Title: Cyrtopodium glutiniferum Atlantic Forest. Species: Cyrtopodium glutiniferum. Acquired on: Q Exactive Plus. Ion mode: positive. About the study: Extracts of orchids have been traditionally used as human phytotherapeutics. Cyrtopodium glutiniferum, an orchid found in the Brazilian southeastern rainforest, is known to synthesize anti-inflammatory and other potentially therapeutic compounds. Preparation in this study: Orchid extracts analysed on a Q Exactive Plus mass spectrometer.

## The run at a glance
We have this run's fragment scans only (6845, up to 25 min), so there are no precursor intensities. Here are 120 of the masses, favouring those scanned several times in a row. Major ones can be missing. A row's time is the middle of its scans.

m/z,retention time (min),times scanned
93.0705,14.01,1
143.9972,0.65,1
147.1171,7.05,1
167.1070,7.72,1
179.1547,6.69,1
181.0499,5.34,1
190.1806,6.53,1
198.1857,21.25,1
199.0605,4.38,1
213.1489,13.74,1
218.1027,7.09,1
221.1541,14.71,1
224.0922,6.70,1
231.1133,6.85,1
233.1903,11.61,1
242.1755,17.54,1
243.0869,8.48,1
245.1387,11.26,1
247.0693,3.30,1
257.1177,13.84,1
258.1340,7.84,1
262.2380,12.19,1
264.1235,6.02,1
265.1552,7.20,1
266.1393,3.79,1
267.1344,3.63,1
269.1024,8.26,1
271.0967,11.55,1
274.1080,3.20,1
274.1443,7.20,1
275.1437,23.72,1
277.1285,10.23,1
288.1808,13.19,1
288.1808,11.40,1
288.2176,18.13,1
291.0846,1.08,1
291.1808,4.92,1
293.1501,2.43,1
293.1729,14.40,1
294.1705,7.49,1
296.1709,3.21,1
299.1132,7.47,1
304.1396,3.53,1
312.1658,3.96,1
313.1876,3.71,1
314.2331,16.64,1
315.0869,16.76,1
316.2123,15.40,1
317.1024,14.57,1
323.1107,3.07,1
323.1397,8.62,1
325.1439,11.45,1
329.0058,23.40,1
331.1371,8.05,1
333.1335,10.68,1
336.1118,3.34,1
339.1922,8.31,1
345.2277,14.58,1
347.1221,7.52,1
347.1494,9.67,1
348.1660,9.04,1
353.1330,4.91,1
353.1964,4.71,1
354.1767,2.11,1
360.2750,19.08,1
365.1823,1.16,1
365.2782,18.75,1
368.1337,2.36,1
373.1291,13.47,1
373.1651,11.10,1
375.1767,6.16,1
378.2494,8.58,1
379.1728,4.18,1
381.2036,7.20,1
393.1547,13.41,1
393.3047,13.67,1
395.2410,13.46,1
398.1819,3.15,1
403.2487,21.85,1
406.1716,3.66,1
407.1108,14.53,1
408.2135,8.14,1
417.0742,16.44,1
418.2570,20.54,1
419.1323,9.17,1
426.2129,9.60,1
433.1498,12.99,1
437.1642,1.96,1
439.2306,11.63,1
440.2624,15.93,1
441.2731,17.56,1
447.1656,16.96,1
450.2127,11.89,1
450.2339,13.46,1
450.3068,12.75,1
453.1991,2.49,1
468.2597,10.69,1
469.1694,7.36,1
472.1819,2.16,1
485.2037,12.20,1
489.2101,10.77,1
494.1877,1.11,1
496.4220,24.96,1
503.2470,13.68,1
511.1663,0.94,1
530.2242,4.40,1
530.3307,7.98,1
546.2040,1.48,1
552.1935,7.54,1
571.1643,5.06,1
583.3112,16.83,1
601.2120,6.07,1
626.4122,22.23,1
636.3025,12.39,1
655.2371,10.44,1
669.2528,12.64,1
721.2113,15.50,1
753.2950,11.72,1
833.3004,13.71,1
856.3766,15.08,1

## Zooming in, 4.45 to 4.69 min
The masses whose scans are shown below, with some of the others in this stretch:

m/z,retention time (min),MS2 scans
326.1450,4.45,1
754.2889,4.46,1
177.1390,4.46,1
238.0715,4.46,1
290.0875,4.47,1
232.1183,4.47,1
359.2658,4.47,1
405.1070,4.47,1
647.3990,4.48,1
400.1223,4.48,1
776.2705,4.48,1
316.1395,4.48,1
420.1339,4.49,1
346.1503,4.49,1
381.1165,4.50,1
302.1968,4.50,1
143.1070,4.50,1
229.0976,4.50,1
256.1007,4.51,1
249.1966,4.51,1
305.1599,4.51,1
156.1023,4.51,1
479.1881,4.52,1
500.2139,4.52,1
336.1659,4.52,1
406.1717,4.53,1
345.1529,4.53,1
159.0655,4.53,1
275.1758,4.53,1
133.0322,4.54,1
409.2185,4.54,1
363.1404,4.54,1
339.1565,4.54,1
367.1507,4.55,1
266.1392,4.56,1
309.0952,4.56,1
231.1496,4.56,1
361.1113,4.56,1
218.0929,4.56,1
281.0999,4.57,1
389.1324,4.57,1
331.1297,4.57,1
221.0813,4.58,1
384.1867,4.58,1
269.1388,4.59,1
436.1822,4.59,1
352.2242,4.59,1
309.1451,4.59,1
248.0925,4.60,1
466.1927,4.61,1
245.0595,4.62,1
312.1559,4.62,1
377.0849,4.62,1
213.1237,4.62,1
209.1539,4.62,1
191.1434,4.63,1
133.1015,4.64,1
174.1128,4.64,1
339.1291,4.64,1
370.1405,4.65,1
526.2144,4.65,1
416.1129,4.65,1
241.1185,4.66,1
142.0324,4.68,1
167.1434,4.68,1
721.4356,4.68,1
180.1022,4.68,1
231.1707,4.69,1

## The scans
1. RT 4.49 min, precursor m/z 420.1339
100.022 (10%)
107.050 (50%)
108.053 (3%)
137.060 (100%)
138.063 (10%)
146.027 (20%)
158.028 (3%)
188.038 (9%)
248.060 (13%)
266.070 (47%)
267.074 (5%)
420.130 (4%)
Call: Ion C17H26NO9S+, likely [M+H]+ of C17H25NO9S; structure open.
Peak formulas, by exact mass: 100.022 C4H6NS+ | 107.050 C7H7O+ | 137.060 C8H9O2+ | 146.027 C5H8NO2S+ | 188.038 C7H10NO3S+ | 248.060 C9H14NO5S+ | 266.070 C9H16NO6S+ | 420.130 precursor

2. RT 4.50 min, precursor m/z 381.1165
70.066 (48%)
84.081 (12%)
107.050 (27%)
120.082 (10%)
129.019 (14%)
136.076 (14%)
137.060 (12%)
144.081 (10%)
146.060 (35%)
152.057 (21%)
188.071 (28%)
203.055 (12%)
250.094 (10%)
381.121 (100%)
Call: Low-mass fragments fit 146.060 C9H8NO+, 136.076 C8H10NO+, 129.019 C5H5O4+, 120.082 C8H10N+, 107.050 C7H7O+, 84.081 C5H10N+, 70.066 C4H8N+. Commonly read as 136.076 (tyrosine immonium), 120.082 (phenylalanine immonium), 84.081 (lysine or pipecolate immonium), though other structures fit. No formula scored well. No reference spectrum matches.

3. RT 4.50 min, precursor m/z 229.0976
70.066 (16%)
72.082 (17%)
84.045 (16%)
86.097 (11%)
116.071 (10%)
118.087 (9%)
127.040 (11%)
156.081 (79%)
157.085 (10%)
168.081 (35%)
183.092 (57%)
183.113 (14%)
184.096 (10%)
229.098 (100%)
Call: Composition C13H13N2O2+; not identified further.
Peak formulas, by exact mass: 70.066 C4H8N+ | 84.045 C4H6NO+ | 156.081 C11H10N+ (loss of C2H3NO2) | 168.081 C12H10N+ (loss of CH3NO2) | 183.092 C12H11N2+ (loss of CH2O2) | 229.098 precursor

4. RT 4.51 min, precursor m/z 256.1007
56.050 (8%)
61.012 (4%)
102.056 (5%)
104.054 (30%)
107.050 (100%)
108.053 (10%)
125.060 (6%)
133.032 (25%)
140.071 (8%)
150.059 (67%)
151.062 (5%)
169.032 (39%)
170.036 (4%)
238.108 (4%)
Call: Ion C12H18NO3S+, likely [M+H]+ of C12H17NO3S; structure open. Likely class: Carboxylic acids and derivatives.
Peak formulas, by exact mass: 56.050 C3H6N+ | 61.012 C2H5S+ | 102.056 C4H8NO2+ | 104.054 C4H10NS+ | 107.050 C7H7O+ | 125.060 C7H9O2+ | 133.032 C5H9O2S+ | 140.071 C7H10NO2+ | 150.059 C5H12NO2S+ | 169.032 C8H9O2S+ (loss of C4H9NO)

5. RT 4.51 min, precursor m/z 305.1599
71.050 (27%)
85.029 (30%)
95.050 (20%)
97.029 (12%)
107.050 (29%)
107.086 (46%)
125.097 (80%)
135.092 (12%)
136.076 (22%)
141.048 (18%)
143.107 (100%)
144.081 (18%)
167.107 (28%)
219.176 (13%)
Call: Best ion formula, uncertain: C14H25O7+.
Peak formulas, by exact mass: 71.050 C4H7O+ | 85.029 C4H5O2+ | 95.050 C6H7O+ | 97.029 C5H5O2+ | 107.050 C7H7O+ | 107.086 C8H11+ | 125.097 C8H13O+ | 143.107 C8H15O2+ | 167.107 C10H15O2+

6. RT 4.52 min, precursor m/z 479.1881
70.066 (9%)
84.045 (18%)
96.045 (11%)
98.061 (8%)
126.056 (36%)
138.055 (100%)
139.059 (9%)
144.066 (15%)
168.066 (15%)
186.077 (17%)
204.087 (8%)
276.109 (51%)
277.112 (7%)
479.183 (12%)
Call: Composition C19H31N2O12+; not identified further. Likely class: Organooxygen compounds.
Peak formulas, by exact mass: 70.066 C4H8N+ | 84.045 C4H6NO+ | 96.045 C5H6NO+ | 98.061 C5H8NO+ | 126.056 C6H8NO2+ | 138.055 C7H8NO2+ | 144.066 C6H10NO3+ | 168.066 C8H10NO3+ | 186.077 C8H12NO4+ | 204.087 C8H14NO5+ | 276.109 C11H18NO7+

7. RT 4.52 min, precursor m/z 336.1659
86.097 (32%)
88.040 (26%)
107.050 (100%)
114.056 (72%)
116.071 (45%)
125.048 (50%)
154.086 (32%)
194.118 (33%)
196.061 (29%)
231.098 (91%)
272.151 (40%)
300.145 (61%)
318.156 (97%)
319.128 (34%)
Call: Ion C14H26NO8+, likely [M+H]+ of C14H25NO8; structure open.
Peak formulas, by exact mass: 86.097 C5H12N+ | 88.040 C3H6NO2+ | 107.050 C7H7O+ | 114.056 C5H8NO2+ | 116.071 C5H10NO2+ | 125.048 C6H7NO2+• | 154.086 C8H12NO2+ | 194.118 C11H16NO2+ | 272.151 C13H22NO5+ (loss of CH2O2 + H2O) | 300.145 C14H22NO6+ (loss of 2 H2O) | 318.156 C14H24NO7+ (loss of H2O)

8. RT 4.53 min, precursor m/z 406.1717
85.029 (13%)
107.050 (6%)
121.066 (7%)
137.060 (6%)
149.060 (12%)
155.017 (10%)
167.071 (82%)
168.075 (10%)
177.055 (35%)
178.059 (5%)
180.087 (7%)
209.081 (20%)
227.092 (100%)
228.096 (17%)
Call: Ion C17H28NO10+, likely [M+NH4]+ of C17H24O10; structure open. Likely class: Organooxygen compounds.
Chance of each structure for C17H24O10 [M+NH4]+: COc1cc(CCC(=O)O)cc(OC)c1OC1OC(CO)C(O)C(O)C1O (in silico), p=0.16 | COc1cc(CCC(=O)OC2OC(CO)C(O)C(O)C2O)cc(OC)c1O (in silico), p=0.03 | not listed, p=0.81
Peak formulas, by exact mass: 85.029 C4H5O2+ | 107.050 C7H7O+ | 121.066 C8H9O+ | 137.060 C8H9O2+ | 149.060 C9H9O2+ | 167.071 C9H11O3+ | 177.055 C10H9O3+ | 180.087 C6H14NO5+ | 209.081 C11H13O4+ | 227.092 C11H15O5+

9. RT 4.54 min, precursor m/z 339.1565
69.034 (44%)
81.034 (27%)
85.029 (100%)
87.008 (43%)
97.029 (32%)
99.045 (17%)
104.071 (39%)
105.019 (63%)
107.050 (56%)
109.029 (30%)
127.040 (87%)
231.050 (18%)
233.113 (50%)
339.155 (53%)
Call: Best ion formula, uncertain: C16H23N2O6+. This scan alone may not settle the call.
Peak formulas, by exact mass: 69.034 C4H5O+ | 81.034 C5H5O+ | 85.029 C4H5O2+ | 87.008 C3H3O3+ | 97.029 C5H5O2+ | 99.045 C5H7O2+ | 104.071 C4H10NO2+ | 105.019 C3H5O4+ | 107.050 C7H7O+ | 109.029 C6H5O2+ | 127.040 C6H7O3+ | 339.155 precursor

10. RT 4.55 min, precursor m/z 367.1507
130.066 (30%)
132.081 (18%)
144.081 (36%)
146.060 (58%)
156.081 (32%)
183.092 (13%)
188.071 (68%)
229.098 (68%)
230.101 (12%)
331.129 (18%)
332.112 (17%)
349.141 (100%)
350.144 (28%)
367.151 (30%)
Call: [M+H]+ of C17H22N2O7; probably 1-beta-D-Glucopyranosyl-L-tryptophan, NC(Cc1cn(C2OC(CO)C(O)C(O)C2O)c2ccccc12)C(=O)O or a near isomer.
Chance of each structure for C17H22N2O7 [M+H]+: 1-beta-D-Glucopyranosyl-L-tryptophan, NC(Cc1cn(C2OC(CO)C(O)C(O)C2O)c2ccccc12)C(=O)O, p=0.11 | Tryptophan 2-C-mannoside, NC(Cc1c(C2OC(CO)C(O)C(O)C2O)[nH]c2ccccc12)C(=O)O, p=0.11 | not listed, p=0.78
Peak formulas, by exact mass: 130.066 C9H8N+ | 132.081 C9H10N+ | 144.081 C10H10N+ | 146.060 C9H8NO+ | 156.081 C11H10N+ | 183.092 C12H11N2+ | 188.071 C11H10NO2+ | 229.098 C13H13N2O2+ | 349.141 C17H21N2O6+ (loss of H2O) | 367.151 precursor

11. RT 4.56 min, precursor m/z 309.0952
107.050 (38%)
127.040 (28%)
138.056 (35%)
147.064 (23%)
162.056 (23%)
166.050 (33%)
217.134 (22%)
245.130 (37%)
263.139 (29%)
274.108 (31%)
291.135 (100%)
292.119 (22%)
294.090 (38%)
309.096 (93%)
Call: Low-mass fragments fit 138.056 C7H8NO2+, 127.040 C6H7O3+, 107.050 C7H7O+. No formula scored well. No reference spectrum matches.

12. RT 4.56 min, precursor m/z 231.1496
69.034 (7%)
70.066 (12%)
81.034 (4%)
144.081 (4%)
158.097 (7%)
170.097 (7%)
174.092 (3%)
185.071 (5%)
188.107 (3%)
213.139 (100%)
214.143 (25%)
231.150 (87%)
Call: Ion C14H19N2O+, likely [M+H]+ of C14H18N2O; structure open. Likely class: Indoles and derivatives.
Peak formulas, by exact mass: 69.034 C4H5O+ | 70.066 C4H8N+ | 158.097 C11H12N+ (loss of C3H7NO) | 170.097 C12H12N+ (loss of C2H7NO) | 213.139 C14H17N2+ (loss of H2O) | 231.150 precursor

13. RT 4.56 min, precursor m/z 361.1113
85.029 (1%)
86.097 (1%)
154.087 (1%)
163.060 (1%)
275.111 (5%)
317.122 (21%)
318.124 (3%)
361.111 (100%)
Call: Ion C13H22NaO10+, likely [M+Na]+ of C13H22O10; structure open.
Peak formulas, by exact mass: 85.029 C4H5O2+ | 275.111 C10H20NaO7+ (loss of C3H2O3) | 317.122 C12H22NaO8+ (loss of CO2) | 361.111 precursor

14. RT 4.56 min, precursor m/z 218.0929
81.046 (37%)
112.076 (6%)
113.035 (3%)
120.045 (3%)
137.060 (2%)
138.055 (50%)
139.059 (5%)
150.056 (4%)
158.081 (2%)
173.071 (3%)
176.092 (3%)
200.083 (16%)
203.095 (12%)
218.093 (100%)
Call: Ion C11H12N3O2+, likely [M+H]+ of C11H11N3O2; structure open.
Peak formulas, by exact mass: 81.046 C4H5N2+ | 113.035 C4H5N2O2+ | 120.045 C7H6NO+ (loss of C4H6N2O) | 137.060 C8H9O2+ (loss of C3H3N3) | 138.055 C7H8NO2+ (loss of C4H4N2) | 150.056 C8H8NO2+ (loss of C3H4N2) | 173.071 C10H9N2O+ (loss of CH3NO) | 200.083 C11H10N3O+ (loss of H2O) | 218.093 precursor

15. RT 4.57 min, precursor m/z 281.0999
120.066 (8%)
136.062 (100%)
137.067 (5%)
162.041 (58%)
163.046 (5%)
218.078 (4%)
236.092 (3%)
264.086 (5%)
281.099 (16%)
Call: Ion C10H13N6O4+, likely [M+H]+ of C10H12N6O4; structure open.
Chance of each structure for C10H12N6O4 [M+H]+: 3-hydroxy-2-(7H-purin-6-ylcarbamoylamino)butanoic acid, CC(O)C(NC(=O)Nc1ncnc2nc[nH]c12)C(=O)O, p=0.61 | not listed, p=0.39
Peak formulas, by exact mass: 120.066 C4H10NO3+ | 136.062 C5H6N5+ | 162.041 C6H4N5O+ | 281.099 precursor

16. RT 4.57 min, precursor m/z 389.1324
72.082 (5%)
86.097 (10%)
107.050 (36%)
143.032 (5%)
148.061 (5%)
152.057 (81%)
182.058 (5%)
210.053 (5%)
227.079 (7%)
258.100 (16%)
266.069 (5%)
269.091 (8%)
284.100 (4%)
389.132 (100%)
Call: Appears at about the same time as scan 10, and the two masses fit one molecule, C17H22N2O7, as [M+H]+ there and [M+Na]+ here. The ion is then C17H22N2NaO7+.
Peak formulas, by exact mass: 72.082 C4H10N+ | 86.097 C5H12N+ | 107.050 C7H7O+ | 143.032 C4H8NaO4+ | 148.061 C5H10NO4+ | 152.057 C4H10NO5+ | 182.058 C10H9NNaO+ | 210.053 C11H9NNaO2+ | 258.100 C11H16NO6+ | 269.091 C13H14N2NaO3+ | 389.132 precursor

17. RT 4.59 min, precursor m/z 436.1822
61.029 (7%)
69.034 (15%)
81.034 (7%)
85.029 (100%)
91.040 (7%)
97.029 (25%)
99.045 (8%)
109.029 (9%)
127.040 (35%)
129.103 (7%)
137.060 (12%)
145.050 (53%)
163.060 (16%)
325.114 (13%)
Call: Composition C18H30NO11+; not identified further. Likely class: Phenol ethers.
Peak formulas, by exact mass: 61.029 C2H5O2+ | 69.034 C4H5O+ | 81.034 C5H5O+ | 85.029 C4H5O2+ | 91.040 C3H7O3+ | 97.029 C5H5O2+ | 99.045 C5H7O2+ | 109.029 C6H5O2+ | 127.040 C6H7O3+ | 137.060 C8H9O2+ | 145.050 C6H9O4+ | 163.060 C6H11O5+ | 325.114 C12H21O10+

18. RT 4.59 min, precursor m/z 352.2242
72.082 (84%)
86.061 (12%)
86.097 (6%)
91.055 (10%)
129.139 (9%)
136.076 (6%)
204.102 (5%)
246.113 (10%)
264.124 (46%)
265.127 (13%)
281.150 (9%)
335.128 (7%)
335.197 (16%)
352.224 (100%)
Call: Ion C18H30N3O4+, likely [M+H]+ of C18H29N3O4; structure open.
Peak formulas, by exact mass: 72.082 C4H10N+ | 86.061 C4H8NO+ | 86.097 C5H12N+ | 91.055 C7H7+ | 129.139 C7H17N2+ | 136.076 C8H10NO+ | 204.102 C12H14NO2+ | 264.124 C14H18NO4+ (loss of C4H12N2) | 352.224 precursor

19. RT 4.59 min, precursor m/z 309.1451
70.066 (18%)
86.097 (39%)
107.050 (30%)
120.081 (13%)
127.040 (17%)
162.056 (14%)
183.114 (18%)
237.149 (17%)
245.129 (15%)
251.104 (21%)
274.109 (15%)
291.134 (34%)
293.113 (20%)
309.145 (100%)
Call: Composition C15H21N2O5+; not identified further. Likely class: Carboxylic acids and derivatives.
Peak formulas, by exact mass: 70.066 C4H8N+ | 86.097 C5H12N+ | 107.050 C7H7O+ | 120.081 C8H10N+ | 127.040 C6H7O3+ | 162.056 C9H8NO2+ | 183.114 C9H15N2O2+ | 237.149 C14H21O3+ (loss of CN2O2) | 245.129 C14H17N2O2+ (loss of CH2O2 + H2O) | 251.104 C12H15N2O4+ (loss of C3H6O) | 274.109 C15H16NO4+ (loss of H2O + NH3) | 309.145 precursor

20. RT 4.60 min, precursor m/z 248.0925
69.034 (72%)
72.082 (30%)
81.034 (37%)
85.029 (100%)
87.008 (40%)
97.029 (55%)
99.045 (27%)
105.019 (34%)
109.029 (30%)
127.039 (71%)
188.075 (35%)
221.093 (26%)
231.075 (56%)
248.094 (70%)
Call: Formula only (level 4): ion C13H14NO4+; adduct uncertain.
Peak formulas, by exact mass: 69.034 C4H5O+ | 81.034 C5H5O+ | 85.029 C4H5O2+ | 87.008 C3H3O3+ | 97.029 C5H5O2+ | 99.045 C5H7O2+ | 105.019 C3H5O4+ | 109.029 C6H5O2+ | 127.039 C6H7O3+ | 248.094 precursor

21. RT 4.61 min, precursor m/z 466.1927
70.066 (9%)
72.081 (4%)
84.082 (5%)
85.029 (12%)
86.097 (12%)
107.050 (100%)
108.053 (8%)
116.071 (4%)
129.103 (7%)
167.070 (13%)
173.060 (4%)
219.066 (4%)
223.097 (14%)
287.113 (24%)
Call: Ion C19H32NO12+, likely [M+NH4]+ of C19H28O12; structure open.
Peak formulas, by exact mass: 85.029 C4H5O2+ | 107.050 C7H7O+ | 167.070 C9H11O3+ | 173.060 C11H9O2+ | 287.113 C13H19O7+

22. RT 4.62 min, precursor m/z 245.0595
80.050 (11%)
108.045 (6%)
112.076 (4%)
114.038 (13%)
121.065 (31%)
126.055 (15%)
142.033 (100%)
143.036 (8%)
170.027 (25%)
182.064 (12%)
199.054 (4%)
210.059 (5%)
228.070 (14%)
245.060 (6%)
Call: Ion C9H13N2O4S+, likely [M+H]+ of C9H12N2O4S; structure open. Likely class: Carboxylic acids and derivatives.
Chance of each structure for C9H12N2O4S [M+H]+: O=C(O)CNC(=O)C1CSC2CCC(=O)N21 (in silico), p=0.10 | O=C(O)CNC(=O)C12CCC(=O)N1CCS2 (in silico), p=0.05 | not listed, p=0.85
Peak formulas, by exact mass: 80.050 C5H6N+ | 108.045 C6H6NO+ | 114.038 C5H8NS+ | 121.065 C8H9O+ | 126.055 C6H8NO2+ | 142.033 C6H8NOS+ | 170.027 C7H8NO2S+ (loss of C2H5NO2) | 199.054 C8H11N2O2S+ (loss of CH2O2) | 245.060 precursor

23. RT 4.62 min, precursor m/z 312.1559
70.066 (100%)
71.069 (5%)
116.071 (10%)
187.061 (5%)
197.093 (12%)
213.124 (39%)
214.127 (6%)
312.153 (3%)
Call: Ion C14H22N3O5+, likely [M+H]+ of C14H21N3O5; structure open. Likely class: Polypeptides.
Chance of each structure for C14H21N3O5 [M+H]+: CC(=O)NCC(=O)N1CCCC1C(=O)N1CCCC1C(=O)O (in silico), p=0.20 | not listed, p=0.80
Peak formulas, by exact mass: 70.066 C4H8N+ | 116.071 C5H10NO2+ | 187.061 C8H11O5+ | 197.093 C9H13N2O3+ | 213.124 C10H17N2O3+ (loss of C4H5NO2)

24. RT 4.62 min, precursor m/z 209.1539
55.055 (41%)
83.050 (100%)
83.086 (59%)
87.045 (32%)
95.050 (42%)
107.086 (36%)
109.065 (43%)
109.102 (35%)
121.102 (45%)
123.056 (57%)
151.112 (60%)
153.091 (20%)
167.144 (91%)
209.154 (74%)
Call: Composition C13H21O2+; not identified further.
Peak formulas, by exact mass: 55.055 C4H7+ | 83.050 C5H7O+ | 83.086 C6H11+ | 87.045 C4H7O2+ | 95.050 C6H7O+ | 107.086 C8H11+ | 109.065 C7H9O+ | 109.102 C8H13+ | 121.102 C9H13+ (loss of C4H8O2) | 151.112 C10H15O+ (loss of C3H6O) | 153.091 C9H13O2+ (loss of C4H8) | 167.144 C11H19O+ (loss of C2H2O) | 209.154 precursor

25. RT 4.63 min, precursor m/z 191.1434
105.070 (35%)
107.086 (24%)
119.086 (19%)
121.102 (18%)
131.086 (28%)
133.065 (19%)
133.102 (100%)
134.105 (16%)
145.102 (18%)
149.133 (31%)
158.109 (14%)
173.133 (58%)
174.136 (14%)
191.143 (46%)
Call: Composition C13H19O+; not identified further.
Peak formulas, by exact mass: 105.070 C8H9+ (loss of C5H10O) | 107.086 C8H11+ (loss of C5H8O) | 119.086 C9H11+ (loss of C4H8O) | 121.102 C9H13+ (loss of C4H6O) | 131.086 C10H11+ (loss of C3H8O) | 133.065 C9H9O+ (loss of C4H10) | 133.102 C10H13+ (loss of C3H6O) | 145.102 C11H13+ (loss of C2H6O) | 149.133 C11H17+ (loss of C2H2O) | 158.109 C12H14+• | 173.133 C13H17+ (loss of H2O) | 191.143 precursor

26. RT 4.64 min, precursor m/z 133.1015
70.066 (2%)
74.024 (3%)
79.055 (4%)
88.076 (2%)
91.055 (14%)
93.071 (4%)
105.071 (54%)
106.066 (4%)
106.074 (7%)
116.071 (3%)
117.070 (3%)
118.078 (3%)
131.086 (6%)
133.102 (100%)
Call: Composition C10H13+; not identified further. Likely class: Benzene and substituted derivatives.
Peak formulas, by exact mass: 79.055 C6H7+ (loss of C4H6) | 91.055 C7H7+ (loss of C3H6) | 93.071 C7H9+ (loss of C3H4) | 105.071 C8H9+ (loss of C2H4) | 117.070 C9H9+ (loss of CH4) | 133.102 precursor

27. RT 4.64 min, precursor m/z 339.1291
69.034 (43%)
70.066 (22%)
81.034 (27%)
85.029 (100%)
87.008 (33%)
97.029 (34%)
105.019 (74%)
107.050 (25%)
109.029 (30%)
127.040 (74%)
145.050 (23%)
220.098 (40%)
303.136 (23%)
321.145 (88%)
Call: Comes out with scan 13, and together they fit one molecule, C13H22O10, as [M+Na]+ there and [M+H]+ here. Going by this scan only: Low-mass fragments fit 145.050 C6H9O4+, 127.040 C6H7O3+, 109.029 C6H5O2+, 107.050 C7H7O+, 105.019 C3H5O4+, 97.029 C5H5O2+, 87.008 C3H3O3+, 85.029 C4H5O2+, 81.034 C5H5O+, 70.066 C4H8N+, 69.034 C4H5O+. Commonly read as 70.066 (proline immonium), though other structures fit. No formula scored well. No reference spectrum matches.

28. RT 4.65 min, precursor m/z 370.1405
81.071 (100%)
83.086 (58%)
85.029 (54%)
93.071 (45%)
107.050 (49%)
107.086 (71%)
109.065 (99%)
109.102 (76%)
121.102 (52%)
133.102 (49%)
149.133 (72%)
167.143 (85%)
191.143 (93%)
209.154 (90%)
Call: Tentative formulas, best first: C19H20N3O5+, score 0.80. If right, neutral C19H19N3O5, [M+H]+. Assuming C19H20N3O5+: assigned ions: 133.102 C10H13+, 121.102 C9H13+, 109.102 C8H13+, 109.065 C7H9O+, 107.086 C8H11+, 107.050 C7H7O+, 93.071 C7H9+, 85.029 C4H5O2+, 83.086 C6H11+, 81.071 C6H9+. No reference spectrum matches.

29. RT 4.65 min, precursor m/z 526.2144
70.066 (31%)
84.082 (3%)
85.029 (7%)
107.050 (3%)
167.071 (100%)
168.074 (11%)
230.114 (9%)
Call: Composition C21H36NO14+; not identified further.
Peak formulas, by exact mass: 85.029 C4H5O2+ | 167.071 C9H11O3+

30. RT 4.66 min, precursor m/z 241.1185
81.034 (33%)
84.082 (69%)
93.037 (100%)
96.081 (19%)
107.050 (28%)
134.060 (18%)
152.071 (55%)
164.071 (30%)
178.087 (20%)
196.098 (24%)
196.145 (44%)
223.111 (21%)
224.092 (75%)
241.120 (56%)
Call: Best ion formula, uncertain: C11H17N2O4+.
Peak formulas, by exact mass: 81.034 C5H5O+ | 84.082 C5H10N+ | 96.081 C6H10N+ | 107.050 C7H7O+ | 134.060 C8H8NO+ | 152.071 C8H10NO2+ (loss of C3H7NO2) | 164.071 C9H10NO2+ (loss of C2H7NO2) | 178.087 C10H12NO2+ (loss of CH5NO2) | 196.098 C10H14NO3+ (loss of CH3NO) | 224.092 C11H14NO4+ (loss of NH3) | 241.120 precursor

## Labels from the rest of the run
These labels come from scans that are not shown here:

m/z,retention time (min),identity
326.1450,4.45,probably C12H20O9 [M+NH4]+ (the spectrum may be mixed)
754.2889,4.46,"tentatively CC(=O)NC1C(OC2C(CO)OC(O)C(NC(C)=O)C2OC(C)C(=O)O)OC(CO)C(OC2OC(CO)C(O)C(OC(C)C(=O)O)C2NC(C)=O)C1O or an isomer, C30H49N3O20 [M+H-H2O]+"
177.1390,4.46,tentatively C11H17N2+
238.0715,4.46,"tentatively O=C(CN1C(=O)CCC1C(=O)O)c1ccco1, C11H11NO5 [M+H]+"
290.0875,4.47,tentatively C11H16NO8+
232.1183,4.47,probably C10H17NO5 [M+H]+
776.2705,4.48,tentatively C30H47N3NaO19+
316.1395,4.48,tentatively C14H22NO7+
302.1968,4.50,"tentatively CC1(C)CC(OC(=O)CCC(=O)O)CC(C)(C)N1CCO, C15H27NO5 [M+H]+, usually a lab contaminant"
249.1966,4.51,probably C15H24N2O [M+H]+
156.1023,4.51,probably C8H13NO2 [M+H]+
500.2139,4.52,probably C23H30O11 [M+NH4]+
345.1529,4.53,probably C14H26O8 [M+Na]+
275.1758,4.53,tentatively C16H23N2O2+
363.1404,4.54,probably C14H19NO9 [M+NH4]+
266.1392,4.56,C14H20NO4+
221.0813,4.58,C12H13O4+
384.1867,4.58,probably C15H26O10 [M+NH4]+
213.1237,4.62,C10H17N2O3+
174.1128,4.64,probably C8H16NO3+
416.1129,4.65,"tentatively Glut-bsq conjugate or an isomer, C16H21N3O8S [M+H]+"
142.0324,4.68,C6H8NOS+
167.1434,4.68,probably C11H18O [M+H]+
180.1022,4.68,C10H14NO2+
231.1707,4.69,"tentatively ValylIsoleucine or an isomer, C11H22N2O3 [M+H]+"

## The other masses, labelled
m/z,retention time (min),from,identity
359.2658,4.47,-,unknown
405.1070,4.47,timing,probably [M+K]+ of the molecule that gives 367.1507 (likely 1-beta-D-Glucopyranosyl-L-tryptophan or an isomer)
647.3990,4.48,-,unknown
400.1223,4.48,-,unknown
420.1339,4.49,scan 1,probably C17H25NO9S [M+H]+
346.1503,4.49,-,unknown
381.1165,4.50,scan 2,unknown
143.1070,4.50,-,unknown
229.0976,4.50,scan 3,C13H13N2O2+
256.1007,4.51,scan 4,probably C12H17NO3S [M+H]+
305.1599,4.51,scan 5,tentatively C14H25O7+
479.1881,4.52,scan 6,C19H31N2O12+
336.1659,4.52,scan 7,probably C14H25NO8 [M+H]+
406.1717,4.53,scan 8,probably C17H24O10 [M+NH4]+
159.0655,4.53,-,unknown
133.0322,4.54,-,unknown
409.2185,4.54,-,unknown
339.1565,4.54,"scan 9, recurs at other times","tentatively C16H23N2O6+ (perhaps background, or a peak's tail)"
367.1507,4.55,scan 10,"likely 1-beta-D-Glucopyranosyl-L-tryptophan or an isomer, C17H22N2O7 [M+H]+"
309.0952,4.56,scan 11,unknown
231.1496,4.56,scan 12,probably C14H18N2O [M+H]+
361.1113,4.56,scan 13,probably C13H22O10 [M+Na]+
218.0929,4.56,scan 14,probably C11H11N3O2 [M+H]+
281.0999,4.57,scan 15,probably C10H12N6O4 [M+H]+
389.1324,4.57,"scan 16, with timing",probably [M+Na]+ of the molecule that gives 367.1507 (likely 1-beta-D-Glucopyranosyl-L-tryptophan or an isomer)
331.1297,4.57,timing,probably [M+H-2H2O]+ of the molecule that gives 367.1507 (likely 1-beta-D-Glucopyranosyl-L-tryptophan or an isomer)
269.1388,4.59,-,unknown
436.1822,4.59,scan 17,C18H30NO11+
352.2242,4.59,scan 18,probably C18H29N3O4 [M+H]+
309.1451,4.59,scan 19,C15H21N2O5+
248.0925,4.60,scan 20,C13H14NO4+
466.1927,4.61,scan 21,probably C19H28O12 [M+NH4]+
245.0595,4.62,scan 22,probably C9H12N2O4S [M+H]+
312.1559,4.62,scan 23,probably C14H21N3O5 [M+H]+
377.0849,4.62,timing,probably [M+K]+ of the molecule that gives 361.1113 (C13H22O10)
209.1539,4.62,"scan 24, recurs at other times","C13H21O2+ (perhaps background, or a peak's tail)"
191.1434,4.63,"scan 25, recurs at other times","C13H19O+ (perhaps background, or a peak's tail)"
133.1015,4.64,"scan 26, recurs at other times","C10H13+ (perhaps background, or a peak's tail)"
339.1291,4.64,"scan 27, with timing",probably [M+H]+ of the molecule that gives 361.1113 (C13H22O10)
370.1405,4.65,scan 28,unknown
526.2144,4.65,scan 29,C21H36NO14+
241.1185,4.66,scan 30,tentatively C11H17N2O4+
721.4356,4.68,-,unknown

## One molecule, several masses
- At 4.55 min, 4 masses probably come from one molecule, likely 1-beta-D-Glucopyranosyl-L-tryptophan or an isomer (C17H22N2O7): 367.1507 [M+H]+, 389.1324 [M+Na]+, 405.1070 [M+K]+ and 331.1297 [M+H-2H2O]+.
- At 4.56 min, 3 masses probably come from one molecule, C13H22O10: 361.1113 [M+Na]+, 339.1291 [M+H]+ and 377.0849 [M+K]+.